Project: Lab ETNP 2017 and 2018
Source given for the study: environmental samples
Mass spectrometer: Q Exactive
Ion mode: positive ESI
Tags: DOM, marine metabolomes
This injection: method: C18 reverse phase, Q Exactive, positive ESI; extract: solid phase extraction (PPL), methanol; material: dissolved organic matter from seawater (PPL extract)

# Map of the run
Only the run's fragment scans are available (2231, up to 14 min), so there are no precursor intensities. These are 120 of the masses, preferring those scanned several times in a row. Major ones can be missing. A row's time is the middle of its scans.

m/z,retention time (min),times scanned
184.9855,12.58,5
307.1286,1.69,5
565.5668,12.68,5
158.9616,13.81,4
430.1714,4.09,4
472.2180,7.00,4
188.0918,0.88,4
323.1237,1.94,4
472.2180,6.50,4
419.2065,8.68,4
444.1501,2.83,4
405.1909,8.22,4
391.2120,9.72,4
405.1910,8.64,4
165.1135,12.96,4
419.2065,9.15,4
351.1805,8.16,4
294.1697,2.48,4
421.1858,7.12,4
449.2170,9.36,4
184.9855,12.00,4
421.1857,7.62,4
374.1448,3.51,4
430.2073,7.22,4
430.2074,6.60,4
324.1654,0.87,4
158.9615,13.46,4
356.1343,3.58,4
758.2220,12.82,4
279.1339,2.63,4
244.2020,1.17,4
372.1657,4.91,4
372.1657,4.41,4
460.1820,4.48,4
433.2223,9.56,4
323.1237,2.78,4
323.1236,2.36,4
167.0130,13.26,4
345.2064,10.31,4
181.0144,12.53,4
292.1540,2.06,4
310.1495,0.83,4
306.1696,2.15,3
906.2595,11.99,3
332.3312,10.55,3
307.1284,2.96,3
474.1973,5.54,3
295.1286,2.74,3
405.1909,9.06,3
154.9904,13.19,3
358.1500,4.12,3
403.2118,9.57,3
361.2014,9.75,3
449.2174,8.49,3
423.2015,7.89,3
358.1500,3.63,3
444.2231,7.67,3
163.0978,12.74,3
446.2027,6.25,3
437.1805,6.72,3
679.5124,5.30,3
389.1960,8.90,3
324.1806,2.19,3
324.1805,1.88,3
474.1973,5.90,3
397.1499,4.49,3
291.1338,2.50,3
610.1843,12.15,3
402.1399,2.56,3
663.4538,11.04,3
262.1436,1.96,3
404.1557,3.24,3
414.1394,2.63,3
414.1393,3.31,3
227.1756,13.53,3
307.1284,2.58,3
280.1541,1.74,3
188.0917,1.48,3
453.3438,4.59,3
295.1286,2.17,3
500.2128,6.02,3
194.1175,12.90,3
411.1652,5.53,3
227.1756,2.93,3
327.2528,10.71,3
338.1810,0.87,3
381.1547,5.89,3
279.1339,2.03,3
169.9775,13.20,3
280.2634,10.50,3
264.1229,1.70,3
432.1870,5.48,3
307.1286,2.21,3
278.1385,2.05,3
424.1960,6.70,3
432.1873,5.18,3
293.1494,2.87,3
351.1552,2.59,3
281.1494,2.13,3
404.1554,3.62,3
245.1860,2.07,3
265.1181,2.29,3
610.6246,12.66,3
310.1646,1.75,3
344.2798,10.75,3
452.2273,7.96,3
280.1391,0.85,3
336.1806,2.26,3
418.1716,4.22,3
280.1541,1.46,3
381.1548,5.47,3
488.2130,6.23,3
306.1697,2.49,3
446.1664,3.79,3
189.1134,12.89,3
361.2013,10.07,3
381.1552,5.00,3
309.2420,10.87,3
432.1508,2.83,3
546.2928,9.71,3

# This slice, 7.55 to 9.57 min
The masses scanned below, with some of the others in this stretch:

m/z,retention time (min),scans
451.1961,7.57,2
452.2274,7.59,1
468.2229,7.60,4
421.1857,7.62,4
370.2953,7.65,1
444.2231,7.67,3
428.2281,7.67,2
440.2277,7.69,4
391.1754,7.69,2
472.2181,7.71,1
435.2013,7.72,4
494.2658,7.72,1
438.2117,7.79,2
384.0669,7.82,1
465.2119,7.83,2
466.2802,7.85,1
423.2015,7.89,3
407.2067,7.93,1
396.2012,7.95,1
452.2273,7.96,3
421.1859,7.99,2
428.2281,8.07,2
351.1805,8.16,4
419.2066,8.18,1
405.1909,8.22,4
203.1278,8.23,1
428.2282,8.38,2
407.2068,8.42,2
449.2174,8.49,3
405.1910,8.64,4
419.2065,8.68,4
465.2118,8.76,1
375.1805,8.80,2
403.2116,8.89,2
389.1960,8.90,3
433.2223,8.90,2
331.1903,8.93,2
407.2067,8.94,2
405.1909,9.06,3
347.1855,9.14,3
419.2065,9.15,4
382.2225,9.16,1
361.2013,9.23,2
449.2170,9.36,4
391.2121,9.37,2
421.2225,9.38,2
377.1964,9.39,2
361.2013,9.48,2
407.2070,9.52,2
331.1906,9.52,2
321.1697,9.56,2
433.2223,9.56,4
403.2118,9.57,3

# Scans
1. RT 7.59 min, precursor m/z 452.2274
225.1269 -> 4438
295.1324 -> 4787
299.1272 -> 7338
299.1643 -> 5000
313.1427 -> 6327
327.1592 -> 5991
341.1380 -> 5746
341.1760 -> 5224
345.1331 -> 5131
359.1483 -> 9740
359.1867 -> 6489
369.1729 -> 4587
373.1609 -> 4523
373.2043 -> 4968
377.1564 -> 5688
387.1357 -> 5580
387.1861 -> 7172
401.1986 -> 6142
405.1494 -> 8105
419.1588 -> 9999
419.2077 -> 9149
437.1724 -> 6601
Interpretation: Ion formula probably C23H34NO8+.

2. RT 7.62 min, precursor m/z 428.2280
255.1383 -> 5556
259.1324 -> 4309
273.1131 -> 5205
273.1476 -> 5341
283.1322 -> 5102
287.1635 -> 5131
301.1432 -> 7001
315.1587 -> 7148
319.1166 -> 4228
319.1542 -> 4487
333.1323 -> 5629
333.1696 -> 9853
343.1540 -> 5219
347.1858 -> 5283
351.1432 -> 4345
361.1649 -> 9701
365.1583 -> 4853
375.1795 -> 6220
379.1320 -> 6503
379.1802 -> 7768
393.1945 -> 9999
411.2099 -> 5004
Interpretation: Assigned ions: 361.1649 C20H25O6+, 333.1696 C19H25O5+, 315.1587 C19H23O4+, 301.1432 C18H21O4+. Ion C21H34NO8+, likely [M+NH4]+ of C21H30O8; structure open.

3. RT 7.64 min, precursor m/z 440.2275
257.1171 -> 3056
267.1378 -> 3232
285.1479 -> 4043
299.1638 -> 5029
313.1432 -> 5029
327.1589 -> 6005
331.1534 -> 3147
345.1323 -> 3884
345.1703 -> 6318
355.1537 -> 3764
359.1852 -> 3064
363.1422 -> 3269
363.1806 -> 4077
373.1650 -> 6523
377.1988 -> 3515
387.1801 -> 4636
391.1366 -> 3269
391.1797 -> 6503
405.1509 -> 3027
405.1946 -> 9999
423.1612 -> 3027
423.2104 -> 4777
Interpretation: Fragments: 373.1650 C21H25O6+, 345.1703 C20H25O5+. Ion C22H34NO8+, likely [M+NH4]+ of C22H30O8; structure open.

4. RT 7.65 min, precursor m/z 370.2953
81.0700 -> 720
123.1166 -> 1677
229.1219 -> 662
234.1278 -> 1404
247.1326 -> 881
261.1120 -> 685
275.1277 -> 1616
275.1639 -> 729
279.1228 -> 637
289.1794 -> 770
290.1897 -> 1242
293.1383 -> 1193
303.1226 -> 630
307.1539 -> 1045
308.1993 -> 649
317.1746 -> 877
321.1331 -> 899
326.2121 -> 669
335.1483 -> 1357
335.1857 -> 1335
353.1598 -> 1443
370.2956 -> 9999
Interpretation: Ion formula probably C21H40NO4+. A better scan would help confirm this.

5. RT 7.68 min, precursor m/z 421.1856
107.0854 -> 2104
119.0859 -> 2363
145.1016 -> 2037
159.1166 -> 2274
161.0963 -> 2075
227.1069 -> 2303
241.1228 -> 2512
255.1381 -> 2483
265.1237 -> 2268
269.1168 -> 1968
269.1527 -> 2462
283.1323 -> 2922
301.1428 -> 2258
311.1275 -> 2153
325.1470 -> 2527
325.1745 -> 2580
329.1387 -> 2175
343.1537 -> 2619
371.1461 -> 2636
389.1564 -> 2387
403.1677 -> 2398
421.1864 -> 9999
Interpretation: Neutral losses: C6H12O6 to 241.1228. Assigned product ions: 343.1537 C20H23O5+, 283.1323 C18H19O3+, 255.1381 C17H19O2+, 241.1228 C16H17O2+. Ion C22H29O8+, likely [M+H]+ of C22H28O8; structure open.

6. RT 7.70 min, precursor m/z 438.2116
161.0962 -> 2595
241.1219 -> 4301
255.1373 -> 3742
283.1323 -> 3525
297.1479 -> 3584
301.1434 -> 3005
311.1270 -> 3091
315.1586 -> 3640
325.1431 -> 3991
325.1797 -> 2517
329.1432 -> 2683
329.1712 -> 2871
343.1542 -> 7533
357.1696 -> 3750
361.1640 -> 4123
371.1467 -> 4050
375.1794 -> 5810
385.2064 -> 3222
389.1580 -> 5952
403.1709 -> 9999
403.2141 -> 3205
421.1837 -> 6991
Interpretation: Neutral losses: NH3 to 421.1837. Ion C22H32NO8+, likely [M+NH4]+ of C22H28O8; structure open. Class: Prenol lipids.

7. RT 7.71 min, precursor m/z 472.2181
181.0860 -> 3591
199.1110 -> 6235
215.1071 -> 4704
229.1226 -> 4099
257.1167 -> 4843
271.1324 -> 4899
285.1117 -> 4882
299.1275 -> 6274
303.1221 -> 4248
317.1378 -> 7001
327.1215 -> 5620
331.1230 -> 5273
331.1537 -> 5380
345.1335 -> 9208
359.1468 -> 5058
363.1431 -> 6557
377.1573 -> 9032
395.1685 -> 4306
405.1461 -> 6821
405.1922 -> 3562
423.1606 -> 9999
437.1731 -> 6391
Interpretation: Assigned ions: 363.1431 C19H23O7+, 345.1335 C19H21O6+, 199.1110 C14H15O+. Ion C22H34NO10+, likely [M+NH4]+ of C22H30O10; structure open.

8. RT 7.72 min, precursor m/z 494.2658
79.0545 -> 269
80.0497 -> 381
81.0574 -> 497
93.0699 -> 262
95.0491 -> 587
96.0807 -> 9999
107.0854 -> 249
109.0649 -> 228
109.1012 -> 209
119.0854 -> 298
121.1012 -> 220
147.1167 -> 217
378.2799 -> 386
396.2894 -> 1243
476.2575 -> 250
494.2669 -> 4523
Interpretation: Neutral losses: H3PO4 to 396.2894. Small ions: 96.0807 C6H10N+, 95.0491 C6H7O+. No confident formula. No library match.

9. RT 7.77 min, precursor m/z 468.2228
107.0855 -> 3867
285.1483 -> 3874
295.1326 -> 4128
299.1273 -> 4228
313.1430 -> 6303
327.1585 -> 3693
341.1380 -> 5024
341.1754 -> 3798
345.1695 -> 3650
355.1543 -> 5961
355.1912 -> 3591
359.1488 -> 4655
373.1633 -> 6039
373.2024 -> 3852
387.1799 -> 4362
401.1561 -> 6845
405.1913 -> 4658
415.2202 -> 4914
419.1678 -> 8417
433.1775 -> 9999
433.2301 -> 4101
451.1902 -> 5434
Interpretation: Composition C23H34NO9+; not identified further.

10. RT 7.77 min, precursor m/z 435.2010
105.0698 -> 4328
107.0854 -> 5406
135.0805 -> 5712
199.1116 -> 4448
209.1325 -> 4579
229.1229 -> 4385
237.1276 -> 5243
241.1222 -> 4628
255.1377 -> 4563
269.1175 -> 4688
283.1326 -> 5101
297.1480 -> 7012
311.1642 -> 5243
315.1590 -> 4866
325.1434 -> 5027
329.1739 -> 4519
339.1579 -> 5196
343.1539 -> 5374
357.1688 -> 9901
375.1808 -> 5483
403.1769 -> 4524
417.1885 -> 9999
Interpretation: Neutral losses: C2H4O2 to 375.1808, C6H12O6 to 255.1377. Ion C23H31O8+, likely [M+H]+ of C23H30O8; structure open. Class: Prenol lipids.

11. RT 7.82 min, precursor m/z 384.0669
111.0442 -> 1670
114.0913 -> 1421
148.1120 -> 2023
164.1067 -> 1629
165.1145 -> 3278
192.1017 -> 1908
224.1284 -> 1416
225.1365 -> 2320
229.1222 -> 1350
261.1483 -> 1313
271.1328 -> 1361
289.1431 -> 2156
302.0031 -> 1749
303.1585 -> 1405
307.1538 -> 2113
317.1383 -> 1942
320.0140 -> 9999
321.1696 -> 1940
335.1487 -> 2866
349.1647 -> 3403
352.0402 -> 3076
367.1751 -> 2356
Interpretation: Neutral losses: CH4O to 352.0402. Small ions: 148.1120 C10H14N+, 114.0913 C6H12NO+, 111.0442 C6H7O2+. No confident formula. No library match.

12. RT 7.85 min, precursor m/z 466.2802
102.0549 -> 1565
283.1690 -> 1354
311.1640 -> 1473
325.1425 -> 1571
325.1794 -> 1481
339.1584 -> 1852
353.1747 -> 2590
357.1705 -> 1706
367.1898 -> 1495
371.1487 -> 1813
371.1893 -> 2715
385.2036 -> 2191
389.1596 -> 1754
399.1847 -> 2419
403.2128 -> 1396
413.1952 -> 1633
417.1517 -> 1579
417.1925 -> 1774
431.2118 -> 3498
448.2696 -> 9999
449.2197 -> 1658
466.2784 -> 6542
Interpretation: Neutral losses: H2O to 448.2696. Peaks explained: 448.2696 C25H38NO6+, 353.1747 C22H25O4+. Ion formula probably C25H40NO7+. Much of the strong signal is not assigned to this ion.

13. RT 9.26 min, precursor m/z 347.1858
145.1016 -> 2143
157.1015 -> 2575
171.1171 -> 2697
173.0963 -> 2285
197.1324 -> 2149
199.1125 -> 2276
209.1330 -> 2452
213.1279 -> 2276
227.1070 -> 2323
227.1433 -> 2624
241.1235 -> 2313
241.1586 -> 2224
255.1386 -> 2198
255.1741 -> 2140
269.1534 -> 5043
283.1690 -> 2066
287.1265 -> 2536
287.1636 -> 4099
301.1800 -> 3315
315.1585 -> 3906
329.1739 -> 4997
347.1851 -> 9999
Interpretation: Composition C20H27O5+; not identified further.

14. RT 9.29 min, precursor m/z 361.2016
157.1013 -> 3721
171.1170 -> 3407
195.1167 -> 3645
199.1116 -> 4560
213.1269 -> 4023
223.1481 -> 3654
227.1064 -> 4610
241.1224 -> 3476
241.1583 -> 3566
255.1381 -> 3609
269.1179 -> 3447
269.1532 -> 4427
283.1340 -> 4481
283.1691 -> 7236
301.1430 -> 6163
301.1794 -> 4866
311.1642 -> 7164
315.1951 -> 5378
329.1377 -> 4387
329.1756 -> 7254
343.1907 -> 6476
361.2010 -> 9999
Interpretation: Fragments: 343.1907 C21H27O4+, 329.1756 C20H25O4+, 315.1951 C20H27O3+, 311.1642 C20H23O3+, 301.1430 C18H21O4+, 283.1691 C19H23O2+. Composition C21H29O5+; not identified further.

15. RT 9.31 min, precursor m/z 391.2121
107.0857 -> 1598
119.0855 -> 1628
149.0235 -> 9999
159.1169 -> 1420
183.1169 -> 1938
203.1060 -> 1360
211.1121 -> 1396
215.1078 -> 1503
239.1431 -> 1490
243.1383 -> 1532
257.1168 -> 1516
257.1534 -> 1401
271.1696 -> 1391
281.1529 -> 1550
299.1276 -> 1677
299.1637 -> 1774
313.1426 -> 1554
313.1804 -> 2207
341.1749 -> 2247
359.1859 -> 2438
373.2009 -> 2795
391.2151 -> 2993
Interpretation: Composition C22H31O6+; not identified further.

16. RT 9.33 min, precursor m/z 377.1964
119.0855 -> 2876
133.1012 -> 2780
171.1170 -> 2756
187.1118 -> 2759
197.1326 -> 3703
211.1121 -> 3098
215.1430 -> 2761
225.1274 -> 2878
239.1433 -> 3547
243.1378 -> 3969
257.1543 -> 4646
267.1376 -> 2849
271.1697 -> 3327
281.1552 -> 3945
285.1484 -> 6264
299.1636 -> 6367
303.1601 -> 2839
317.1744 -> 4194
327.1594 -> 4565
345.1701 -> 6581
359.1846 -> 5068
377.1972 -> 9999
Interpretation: Peaks explained: 359.1846 C21H27O5+, 345.1701 C20H25O5+, 327.1594 C20H23O4+, 299.1636 C19H23O3+, 285.1484 C18H21O3+, 257.1543 C17H21O2+. Ion C21H29O6+, likely [M+H]+ of C21H28O6; structure open.

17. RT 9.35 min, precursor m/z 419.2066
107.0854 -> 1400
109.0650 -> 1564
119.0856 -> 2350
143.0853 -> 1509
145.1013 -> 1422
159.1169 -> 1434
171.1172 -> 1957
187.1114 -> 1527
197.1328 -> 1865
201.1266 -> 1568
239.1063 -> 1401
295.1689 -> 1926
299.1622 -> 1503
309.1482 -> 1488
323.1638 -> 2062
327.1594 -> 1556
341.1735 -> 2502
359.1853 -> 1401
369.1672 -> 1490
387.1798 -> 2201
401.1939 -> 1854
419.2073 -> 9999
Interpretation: Ion formula probably C23H31O7+.

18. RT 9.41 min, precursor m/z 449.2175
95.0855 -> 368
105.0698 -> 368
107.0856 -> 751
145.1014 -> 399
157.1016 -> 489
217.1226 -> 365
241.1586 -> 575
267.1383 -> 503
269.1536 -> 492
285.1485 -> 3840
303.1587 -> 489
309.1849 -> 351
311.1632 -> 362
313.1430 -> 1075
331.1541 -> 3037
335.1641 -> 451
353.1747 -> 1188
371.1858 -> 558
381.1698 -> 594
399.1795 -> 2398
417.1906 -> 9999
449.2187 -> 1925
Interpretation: Ion C24H33O8+, likely [M+H]+ of C24H32O8; structure open.

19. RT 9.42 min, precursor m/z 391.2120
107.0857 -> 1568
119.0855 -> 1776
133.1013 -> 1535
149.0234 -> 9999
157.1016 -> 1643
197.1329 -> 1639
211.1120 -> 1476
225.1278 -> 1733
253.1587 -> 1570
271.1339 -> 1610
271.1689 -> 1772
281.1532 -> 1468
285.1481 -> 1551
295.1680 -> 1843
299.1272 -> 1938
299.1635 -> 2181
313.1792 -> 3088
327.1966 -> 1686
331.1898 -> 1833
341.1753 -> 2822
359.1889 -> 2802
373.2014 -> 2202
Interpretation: Composition C22H31O6+; not identified further.

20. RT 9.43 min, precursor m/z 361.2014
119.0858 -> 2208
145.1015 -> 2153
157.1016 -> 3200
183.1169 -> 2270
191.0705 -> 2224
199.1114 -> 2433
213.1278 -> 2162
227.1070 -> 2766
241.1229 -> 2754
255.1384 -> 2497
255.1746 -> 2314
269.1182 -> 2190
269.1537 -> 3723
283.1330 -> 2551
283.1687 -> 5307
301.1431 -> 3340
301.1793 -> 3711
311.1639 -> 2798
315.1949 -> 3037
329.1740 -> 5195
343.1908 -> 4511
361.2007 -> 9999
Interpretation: Fragments: 343.1908 C21H27O4+, 329.1740 C20H25O4+, 283.1687 C19H23O2+, 269.1537 C18H21O2+. Composition C21H29O5+; not identified further.

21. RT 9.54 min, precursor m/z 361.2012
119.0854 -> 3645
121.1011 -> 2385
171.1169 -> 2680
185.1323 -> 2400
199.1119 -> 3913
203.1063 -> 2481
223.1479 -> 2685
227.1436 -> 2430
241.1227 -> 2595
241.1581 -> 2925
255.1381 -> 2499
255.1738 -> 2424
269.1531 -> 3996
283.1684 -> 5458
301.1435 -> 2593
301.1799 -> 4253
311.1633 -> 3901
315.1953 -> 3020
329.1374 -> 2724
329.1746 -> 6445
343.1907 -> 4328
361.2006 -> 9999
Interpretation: Fragments: 343.1907 C21H27O4+, 329.1746 C20H25O4+, 283.1684 C19H23O2+. Composition C21H29O5+; not identified further.

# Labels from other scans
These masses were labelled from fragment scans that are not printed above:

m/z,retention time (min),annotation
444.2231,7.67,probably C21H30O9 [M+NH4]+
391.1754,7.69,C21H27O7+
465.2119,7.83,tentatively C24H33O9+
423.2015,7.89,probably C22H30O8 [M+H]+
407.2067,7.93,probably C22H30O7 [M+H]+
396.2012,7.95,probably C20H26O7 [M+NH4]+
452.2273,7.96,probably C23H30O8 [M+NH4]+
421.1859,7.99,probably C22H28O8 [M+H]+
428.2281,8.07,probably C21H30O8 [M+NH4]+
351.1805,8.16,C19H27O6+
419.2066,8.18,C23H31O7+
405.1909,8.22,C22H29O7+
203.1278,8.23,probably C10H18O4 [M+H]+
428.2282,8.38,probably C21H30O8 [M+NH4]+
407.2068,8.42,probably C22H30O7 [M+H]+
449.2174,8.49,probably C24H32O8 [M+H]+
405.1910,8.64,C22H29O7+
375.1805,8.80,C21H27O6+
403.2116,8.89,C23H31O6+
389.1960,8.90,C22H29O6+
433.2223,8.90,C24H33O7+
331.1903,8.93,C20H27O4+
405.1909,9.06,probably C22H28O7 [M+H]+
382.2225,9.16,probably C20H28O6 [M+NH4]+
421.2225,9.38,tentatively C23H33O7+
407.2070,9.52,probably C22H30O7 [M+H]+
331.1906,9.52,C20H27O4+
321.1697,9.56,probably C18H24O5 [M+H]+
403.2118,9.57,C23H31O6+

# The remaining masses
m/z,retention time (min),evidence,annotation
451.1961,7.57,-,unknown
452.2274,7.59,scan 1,tentatively C23H34NO8+
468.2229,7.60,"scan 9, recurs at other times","C23H34NO9+ (perhaps background, or a peak's tail)"
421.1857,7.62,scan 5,probably C22H28O8 [M+H]+
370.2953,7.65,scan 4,tentatively C21H40NO4+
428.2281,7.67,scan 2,probably C21H30O8 [M+NH4]+
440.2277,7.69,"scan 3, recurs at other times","probably C22H30O8 [M+NH4]+ (perhaps background, or a peak's tail)"
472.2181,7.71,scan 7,probably C22H30O10 [M+NH4]+
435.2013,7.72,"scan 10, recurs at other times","probably C23H30O8 [M+H]+ (perhaps background, or a peak's tail)"
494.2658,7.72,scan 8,unknown
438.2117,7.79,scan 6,probably C22H28O8 [M+NH4]+
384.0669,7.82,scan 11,unknown
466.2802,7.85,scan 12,tentatively C25H40NO7+ (the spectrum may be mixed)
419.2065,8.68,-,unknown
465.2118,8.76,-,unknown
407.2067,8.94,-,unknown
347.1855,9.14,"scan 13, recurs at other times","C20H27O5+ (perhaps background, or a peak's tail)"
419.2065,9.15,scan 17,tentatively C23H31O7+
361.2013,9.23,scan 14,C21H29O5+
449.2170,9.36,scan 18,probably C24H32O8 [M+H]+
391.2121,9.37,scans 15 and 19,C22H31O6+
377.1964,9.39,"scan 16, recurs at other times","probably C21H28O6 [M+H]+ (perhaps background, or a peak's tail)"
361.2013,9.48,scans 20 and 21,C21H29O5+
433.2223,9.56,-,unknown